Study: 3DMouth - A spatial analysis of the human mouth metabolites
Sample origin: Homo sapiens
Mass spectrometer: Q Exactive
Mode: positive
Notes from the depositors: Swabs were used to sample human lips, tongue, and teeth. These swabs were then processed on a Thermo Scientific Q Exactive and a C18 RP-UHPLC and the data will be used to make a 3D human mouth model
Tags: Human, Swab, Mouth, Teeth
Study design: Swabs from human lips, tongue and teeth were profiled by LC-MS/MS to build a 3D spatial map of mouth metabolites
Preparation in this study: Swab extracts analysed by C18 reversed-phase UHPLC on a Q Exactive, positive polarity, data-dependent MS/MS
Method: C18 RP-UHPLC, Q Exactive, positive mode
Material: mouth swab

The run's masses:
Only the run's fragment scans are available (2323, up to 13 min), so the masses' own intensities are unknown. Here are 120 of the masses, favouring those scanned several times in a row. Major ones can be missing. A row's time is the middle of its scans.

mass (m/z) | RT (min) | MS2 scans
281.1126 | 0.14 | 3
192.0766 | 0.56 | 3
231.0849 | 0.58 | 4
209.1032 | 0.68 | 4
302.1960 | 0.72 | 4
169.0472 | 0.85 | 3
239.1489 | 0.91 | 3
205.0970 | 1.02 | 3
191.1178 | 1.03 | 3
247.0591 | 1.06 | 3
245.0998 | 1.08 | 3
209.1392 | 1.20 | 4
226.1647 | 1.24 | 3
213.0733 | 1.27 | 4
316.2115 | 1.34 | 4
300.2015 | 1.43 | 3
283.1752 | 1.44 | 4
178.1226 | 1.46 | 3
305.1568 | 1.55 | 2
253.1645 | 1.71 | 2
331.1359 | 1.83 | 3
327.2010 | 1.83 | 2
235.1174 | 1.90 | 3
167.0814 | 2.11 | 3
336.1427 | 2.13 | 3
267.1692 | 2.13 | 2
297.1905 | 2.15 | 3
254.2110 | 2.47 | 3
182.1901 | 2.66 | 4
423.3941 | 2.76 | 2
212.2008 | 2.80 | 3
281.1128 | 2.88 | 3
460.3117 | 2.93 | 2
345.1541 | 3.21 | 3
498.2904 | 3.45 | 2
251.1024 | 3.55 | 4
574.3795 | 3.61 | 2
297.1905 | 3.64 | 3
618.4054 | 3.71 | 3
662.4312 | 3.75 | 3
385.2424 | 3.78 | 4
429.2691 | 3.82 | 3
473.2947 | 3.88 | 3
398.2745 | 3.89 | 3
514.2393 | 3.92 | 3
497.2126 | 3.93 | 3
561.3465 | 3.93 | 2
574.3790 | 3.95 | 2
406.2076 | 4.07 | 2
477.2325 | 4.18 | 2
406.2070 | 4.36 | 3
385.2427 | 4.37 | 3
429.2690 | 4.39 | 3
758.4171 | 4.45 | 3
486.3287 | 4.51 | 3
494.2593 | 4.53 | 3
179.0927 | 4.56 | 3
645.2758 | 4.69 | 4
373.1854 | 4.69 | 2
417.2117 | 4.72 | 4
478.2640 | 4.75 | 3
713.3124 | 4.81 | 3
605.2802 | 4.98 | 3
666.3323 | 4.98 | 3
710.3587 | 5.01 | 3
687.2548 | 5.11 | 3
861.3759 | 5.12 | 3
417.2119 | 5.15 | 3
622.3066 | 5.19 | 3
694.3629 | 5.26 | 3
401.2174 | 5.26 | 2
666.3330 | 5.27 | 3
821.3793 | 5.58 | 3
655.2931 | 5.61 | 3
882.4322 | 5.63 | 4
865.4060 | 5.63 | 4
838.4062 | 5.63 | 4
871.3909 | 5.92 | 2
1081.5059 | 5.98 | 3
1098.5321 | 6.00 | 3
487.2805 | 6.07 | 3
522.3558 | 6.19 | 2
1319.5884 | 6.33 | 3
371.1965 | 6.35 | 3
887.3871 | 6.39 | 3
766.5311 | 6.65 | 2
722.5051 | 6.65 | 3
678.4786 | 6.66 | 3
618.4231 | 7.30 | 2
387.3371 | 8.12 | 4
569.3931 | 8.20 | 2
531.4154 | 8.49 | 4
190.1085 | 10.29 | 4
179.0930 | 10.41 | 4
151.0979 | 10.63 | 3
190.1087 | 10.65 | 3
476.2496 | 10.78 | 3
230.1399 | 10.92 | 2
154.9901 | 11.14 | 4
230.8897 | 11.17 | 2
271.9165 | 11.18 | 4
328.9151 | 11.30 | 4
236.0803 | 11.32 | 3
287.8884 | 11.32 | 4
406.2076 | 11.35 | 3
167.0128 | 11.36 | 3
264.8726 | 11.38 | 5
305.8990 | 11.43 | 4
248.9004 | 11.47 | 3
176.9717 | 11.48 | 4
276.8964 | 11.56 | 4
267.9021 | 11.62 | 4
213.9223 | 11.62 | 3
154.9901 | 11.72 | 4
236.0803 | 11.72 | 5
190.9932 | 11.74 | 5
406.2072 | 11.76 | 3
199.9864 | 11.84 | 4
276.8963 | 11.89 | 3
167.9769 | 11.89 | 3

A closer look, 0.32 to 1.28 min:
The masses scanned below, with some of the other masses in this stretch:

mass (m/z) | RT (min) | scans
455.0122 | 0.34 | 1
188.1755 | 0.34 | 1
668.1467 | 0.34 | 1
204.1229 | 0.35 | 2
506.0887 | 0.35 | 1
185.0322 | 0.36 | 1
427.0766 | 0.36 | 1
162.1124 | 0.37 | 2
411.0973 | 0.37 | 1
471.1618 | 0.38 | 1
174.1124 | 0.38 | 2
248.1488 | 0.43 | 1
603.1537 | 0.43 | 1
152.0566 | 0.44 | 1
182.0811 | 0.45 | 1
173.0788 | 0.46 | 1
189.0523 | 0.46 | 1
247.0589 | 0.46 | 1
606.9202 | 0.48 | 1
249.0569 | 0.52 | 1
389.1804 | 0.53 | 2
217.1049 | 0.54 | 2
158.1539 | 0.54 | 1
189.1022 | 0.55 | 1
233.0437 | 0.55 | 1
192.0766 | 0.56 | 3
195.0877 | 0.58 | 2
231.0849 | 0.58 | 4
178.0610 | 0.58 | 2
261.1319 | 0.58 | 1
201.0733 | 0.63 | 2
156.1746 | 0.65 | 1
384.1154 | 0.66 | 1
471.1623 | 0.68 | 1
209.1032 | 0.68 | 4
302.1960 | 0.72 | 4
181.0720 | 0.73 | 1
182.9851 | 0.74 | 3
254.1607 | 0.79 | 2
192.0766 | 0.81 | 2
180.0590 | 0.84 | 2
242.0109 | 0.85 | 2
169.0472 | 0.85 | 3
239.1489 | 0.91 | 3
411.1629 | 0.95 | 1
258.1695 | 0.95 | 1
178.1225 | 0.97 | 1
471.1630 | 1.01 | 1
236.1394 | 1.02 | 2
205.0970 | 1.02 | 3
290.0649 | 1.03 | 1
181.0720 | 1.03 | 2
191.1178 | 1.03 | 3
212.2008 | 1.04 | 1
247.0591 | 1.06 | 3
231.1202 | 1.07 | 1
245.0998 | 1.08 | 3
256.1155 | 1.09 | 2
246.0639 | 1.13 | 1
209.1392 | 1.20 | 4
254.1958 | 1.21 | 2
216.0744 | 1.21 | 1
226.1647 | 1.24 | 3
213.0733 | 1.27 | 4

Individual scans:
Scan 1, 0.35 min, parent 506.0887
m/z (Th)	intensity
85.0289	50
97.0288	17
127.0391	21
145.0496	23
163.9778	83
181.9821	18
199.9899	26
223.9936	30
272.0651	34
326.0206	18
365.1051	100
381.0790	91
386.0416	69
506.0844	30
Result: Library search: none. Ranked ion formulas (unconfirmed): C24H21NNaO8S+, score 0.12. Precursor loses C12H20O10 to 181.9821. Small ions: 97.0288 C5H5O2+, 85.0289 C4H5O2+.

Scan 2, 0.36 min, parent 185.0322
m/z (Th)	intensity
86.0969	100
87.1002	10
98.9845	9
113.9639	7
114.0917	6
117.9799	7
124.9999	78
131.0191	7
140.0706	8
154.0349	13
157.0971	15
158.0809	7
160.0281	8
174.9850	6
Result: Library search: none. Formula: undetermined.

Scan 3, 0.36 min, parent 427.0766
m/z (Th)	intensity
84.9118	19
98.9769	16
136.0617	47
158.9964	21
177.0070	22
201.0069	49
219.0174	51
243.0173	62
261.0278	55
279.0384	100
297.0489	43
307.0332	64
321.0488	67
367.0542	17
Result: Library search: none. Formula: undetermined.

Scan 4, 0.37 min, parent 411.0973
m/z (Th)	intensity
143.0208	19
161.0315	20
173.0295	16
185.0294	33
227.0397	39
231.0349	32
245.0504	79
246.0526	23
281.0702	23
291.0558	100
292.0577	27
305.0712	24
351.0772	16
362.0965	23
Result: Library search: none. Ranked ion formulas (unconfirmed): C16H19N4O7S+, score 0.33. Precursor loses C2H4O2 to 351.0772, C6H12O6 to 231.0349.

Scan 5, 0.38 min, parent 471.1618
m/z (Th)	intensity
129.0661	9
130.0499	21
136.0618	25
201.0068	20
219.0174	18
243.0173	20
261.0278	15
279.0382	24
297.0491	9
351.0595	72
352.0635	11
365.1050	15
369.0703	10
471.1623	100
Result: Tentative composition C20H32KO10+. This ion alone may not settle the call. Much of the strong signal is not assigned to this ion.

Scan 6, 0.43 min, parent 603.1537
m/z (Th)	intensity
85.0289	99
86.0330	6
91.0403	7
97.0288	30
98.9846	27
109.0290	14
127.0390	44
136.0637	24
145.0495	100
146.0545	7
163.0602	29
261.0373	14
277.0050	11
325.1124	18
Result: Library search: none. Formula: undetermined. Small ions: 109.0290 C6H5O2+, 97.0288 C5H5O2+, 85.0289 C4H5O2+.

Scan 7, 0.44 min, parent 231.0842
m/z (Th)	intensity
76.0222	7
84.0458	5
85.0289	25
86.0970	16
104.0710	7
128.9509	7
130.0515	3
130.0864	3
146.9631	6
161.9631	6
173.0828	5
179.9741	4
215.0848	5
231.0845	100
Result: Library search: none. Formula: undetermined.

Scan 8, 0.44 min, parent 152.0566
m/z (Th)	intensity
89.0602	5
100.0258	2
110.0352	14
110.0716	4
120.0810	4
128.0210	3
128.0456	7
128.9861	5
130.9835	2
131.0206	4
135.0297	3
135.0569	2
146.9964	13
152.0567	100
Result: Ion formula C5H6N5O+; adduct and structure open.

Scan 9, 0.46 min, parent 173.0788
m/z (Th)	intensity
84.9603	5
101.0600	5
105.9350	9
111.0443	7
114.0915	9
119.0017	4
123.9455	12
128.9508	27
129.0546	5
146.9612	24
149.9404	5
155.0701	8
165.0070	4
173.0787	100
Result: Tentative composition C7H10N4Na+. Possibly formed in the source.

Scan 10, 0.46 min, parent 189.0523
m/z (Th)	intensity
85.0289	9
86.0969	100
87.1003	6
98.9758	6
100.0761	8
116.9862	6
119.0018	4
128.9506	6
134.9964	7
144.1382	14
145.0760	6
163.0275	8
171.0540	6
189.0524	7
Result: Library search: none. Formula: undetermined. Small ions: 100.0761 C5H10NO+, 85.0289 C4H5O2+.

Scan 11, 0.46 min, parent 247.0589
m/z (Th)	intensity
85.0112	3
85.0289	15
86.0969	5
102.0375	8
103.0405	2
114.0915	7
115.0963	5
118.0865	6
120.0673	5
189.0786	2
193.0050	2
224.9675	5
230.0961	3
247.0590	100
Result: Tentative composition C9H12KN4O2+. This ion alone may not settle the call.

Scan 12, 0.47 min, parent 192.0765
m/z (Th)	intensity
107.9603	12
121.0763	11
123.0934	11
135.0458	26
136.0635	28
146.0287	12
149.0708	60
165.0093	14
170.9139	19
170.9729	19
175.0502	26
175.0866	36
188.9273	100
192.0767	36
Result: C9H10N3O2+; most likely C9H9N3O2 as [M+H]+. No structure assigned. Much of the strong signal is not assigned to this ion.

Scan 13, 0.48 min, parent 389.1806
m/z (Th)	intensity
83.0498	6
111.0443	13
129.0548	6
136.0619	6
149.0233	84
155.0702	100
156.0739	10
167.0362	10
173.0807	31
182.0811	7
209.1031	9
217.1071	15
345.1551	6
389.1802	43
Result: [M+H]+ of C18H28O9; best candidate, uncertain: 1,4,7,14,17-pentaoxacyclotricosane-8,13,18,23-tetrone, O=C1CCCCC(=O)OCCOC(=O)CCCCC(=O)OCCOCCO1.
Structure candidates for C18H28O9 [M+H]+, most likely first:
- 1,4,7,14,17-pentaoxacyclotricosane-8,13,18,23-tetrone, O=C1CCCCC(=O)OCCOC(=O)CCCCC(=O)OCCOCCO1 (0.64)
- other (0.36)
Peaks:
- 83.0498: C5H7O+
- 111.0443: C6H7O2+
- 129.0548: C6H9O3+
- 149.0233: C8H5O3+
- 173.0807: C8H13O4+
- 209.1031: C8H17O6+
- 217.1071: C10H17O5+
- 345.1551: C16H25O8+
- 389.1802: C18H29O9+ (precursor)

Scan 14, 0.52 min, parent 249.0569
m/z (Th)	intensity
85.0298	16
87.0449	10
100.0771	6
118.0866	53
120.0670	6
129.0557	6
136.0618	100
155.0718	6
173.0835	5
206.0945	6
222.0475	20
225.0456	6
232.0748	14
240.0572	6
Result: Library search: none. Formula: undetermined. Precursor loses HCN to 222.0475. Small ions: 129.0557 C6H9O3+.

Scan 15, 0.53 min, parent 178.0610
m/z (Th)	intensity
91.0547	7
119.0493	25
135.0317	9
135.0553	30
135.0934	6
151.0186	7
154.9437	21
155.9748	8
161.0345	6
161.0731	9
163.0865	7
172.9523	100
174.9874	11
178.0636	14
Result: Ion formula C8H8N3O2+; adduct and structure open.

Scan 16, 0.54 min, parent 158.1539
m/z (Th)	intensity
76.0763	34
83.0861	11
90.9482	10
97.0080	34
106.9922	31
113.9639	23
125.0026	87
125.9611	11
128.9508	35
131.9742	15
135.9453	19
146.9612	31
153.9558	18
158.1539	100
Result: Tentative composition C9H20NO+. This scan alone may not settle the call. Much of the strong signal is not assigned to this ion.

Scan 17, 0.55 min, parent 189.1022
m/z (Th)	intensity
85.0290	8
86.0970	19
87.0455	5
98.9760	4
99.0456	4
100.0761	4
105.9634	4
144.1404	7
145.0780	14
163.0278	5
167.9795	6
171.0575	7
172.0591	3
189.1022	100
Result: C11H13N2O+; most likely C11H12N2O as [M+H]+. No structure assigned.

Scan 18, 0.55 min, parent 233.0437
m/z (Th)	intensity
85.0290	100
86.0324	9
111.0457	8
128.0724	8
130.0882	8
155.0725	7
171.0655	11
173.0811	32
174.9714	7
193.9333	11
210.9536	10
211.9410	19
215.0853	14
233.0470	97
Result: Likely inorganic or metal-containing ion. This scan alone may not settle the call.

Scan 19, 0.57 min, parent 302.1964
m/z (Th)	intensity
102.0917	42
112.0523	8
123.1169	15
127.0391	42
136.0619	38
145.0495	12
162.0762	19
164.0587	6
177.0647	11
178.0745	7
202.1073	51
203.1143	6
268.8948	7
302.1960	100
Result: C15H28NO5+; most likely C15H27NO5 as [M+H]+. No structure assigned. This scan alone may not settle the call.
Structure candidates for C15H27NO5 [M+H]+, most likely first:
- CC1(C)CC(O)CC(C)(C)N1CCOC(=O)CCC(=O)O (0.42)
- other (0.58)
Peaks:
- 102.0917: C5H12NO+
- 123.1169: C9H15+
- 127.0391: C6H7O3+
- 145.0495: C6H9O4+
- 162.0762: C6H12NO4+
- 202.1073: C9H16NO4+
- 302.1960: C15H28NO5+ (precursor)

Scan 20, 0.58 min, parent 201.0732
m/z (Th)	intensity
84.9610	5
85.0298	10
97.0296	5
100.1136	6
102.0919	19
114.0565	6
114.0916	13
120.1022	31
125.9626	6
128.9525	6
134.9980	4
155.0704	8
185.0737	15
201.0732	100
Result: Tentative composition C7H14NaO5+. This spectrum alone may not be enough to confirm it.

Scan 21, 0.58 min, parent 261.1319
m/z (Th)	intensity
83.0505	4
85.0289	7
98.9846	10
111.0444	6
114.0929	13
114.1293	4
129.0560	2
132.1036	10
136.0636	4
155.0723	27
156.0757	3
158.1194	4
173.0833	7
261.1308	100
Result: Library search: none. Formula: undetermined. Small ions: 111.0444 C6H7O2+, 85.0289 C4H5O2+.

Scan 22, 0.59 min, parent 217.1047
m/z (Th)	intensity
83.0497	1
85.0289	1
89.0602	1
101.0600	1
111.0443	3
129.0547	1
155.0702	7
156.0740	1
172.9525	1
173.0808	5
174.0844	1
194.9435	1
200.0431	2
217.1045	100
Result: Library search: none. Ranked ion formulas (unconfirmed): C8H18NaO5+, score 0.48. Small ions: 89.0602 C4H9O2+.

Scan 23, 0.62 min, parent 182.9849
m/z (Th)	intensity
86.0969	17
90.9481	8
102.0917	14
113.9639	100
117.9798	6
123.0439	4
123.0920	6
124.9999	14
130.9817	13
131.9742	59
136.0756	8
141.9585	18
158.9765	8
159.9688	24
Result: Reads as iron adduct ion (FeC5H7N2O2+).

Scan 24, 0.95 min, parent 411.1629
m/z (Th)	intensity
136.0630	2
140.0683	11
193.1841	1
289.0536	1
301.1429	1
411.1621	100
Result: Ion formula C18H28NaO9+; adduct and structure open. This ion alone may not settle the call.

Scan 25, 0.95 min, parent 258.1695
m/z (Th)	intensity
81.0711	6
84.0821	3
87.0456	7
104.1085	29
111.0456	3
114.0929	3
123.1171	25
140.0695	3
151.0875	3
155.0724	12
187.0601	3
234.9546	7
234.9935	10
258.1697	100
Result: Tentative composition C13H24NO4+. This scan alone may not settle the call.

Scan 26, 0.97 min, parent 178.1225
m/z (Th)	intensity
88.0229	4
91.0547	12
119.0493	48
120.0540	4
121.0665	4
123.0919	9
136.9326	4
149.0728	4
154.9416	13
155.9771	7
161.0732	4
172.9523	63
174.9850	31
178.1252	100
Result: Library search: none. Formula: undetermined. Precursor loses C3H9N to 119.0493. Small ions: 123.0919 C7H11N2+, 91.0547 C7H7+. Possible markers: 91.0547 (benzyl or tropylium).

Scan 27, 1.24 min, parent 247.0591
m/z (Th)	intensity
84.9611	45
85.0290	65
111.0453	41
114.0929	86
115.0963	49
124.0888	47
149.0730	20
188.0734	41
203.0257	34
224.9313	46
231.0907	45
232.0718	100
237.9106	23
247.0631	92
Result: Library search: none. Formula: undetermined. Small ions: 85.0290 C4H5O2+.

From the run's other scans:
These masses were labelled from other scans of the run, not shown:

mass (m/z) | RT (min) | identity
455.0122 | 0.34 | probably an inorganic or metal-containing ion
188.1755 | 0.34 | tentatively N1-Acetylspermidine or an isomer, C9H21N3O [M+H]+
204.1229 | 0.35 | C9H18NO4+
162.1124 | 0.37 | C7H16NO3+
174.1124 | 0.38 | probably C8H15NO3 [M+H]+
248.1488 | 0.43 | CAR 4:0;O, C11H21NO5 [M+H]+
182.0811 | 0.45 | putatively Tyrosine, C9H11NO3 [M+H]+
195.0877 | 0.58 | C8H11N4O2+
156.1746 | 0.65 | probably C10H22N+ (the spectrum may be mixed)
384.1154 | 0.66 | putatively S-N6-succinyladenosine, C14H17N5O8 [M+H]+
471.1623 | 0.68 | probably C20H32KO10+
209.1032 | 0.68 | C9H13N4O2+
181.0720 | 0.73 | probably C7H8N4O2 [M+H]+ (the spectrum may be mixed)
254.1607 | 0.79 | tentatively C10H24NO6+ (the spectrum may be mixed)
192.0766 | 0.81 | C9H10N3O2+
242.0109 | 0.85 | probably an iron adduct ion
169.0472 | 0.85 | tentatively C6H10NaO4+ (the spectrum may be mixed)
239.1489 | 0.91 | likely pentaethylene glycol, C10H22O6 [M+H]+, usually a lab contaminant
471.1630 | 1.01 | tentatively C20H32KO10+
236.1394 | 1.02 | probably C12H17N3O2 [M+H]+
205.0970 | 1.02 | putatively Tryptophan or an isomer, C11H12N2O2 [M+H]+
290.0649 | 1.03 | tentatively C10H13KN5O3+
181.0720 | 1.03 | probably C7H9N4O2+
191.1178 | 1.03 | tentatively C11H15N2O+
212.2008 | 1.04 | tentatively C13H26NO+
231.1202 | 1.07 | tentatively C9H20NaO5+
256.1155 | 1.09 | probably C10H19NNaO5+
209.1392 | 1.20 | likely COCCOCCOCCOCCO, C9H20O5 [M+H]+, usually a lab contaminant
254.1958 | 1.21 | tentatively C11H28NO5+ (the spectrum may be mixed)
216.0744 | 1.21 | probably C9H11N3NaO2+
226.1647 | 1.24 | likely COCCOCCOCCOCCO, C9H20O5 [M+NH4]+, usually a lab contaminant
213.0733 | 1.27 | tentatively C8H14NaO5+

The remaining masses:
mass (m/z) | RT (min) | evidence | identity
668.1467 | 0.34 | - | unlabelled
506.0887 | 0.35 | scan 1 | unlabelled
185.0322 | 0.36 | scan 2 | unlabelled
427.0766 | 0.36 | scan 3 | unlabelled
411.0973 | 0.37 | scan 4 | unlabelled
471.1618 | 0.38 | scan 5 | tentatively C20H32KO10+ (the spectrum may be mixed)
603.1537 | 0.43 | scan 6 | unlabelled
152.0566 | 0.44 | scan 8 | probably C5H6N5O+
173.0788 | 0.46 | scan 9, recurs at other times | tentatively C7H10N4Na+ (perhaps background, or a peak's tail)
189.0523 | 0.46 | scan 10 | unlabelled
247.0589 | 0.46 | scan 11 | tentatively C9H12KN4O2+
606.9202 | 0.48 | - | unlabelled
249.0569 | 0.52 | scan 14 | unlabelled
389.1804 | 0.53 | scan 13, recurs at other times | tentatively 1,4,7,14,17-pentaoxacyclotricosane-8,13,18,23-tetrone, C18H28O9 [M+H]+, usually a lab contaminant (perhaps background, or a peak's tail)
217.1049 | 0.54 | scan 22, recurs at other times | unlabelled (perhaps background, or a peak's tail)
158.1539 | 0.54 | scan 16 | tentatively C9H20NO+ (the spectrum may be mixed)
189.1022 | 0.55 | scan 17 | probably C11H12N2O [M+H]+
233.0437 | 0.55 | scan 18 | probably an inorganic or metal-containing ion
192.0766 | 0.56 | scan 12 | probably C9H9N3O2 [M+H]+ (the spectrum may be mixed)
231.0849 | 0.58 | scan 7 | unlabelled
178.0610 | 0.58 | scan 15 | probably C8H8N3O2+
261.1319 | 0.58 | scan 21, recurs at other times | unlabelled (perhaps background, or a peak's tail)
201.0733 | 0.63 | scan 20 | tentatively C7H14NaO5+
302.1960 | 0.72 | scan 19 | probably C15H27NO5 [M+H]+
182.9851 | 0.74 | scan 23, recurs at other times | probably an iron adduct ion (perhaps background, or a peak's tail)
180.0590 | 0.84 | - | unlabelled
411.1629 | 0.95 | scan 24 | probably C18H28NaO9+
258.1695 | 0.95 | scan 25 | tentatively C13H24NO4+
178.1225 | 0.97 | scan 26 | unlabelled
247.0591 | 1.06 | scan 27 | unlabelled
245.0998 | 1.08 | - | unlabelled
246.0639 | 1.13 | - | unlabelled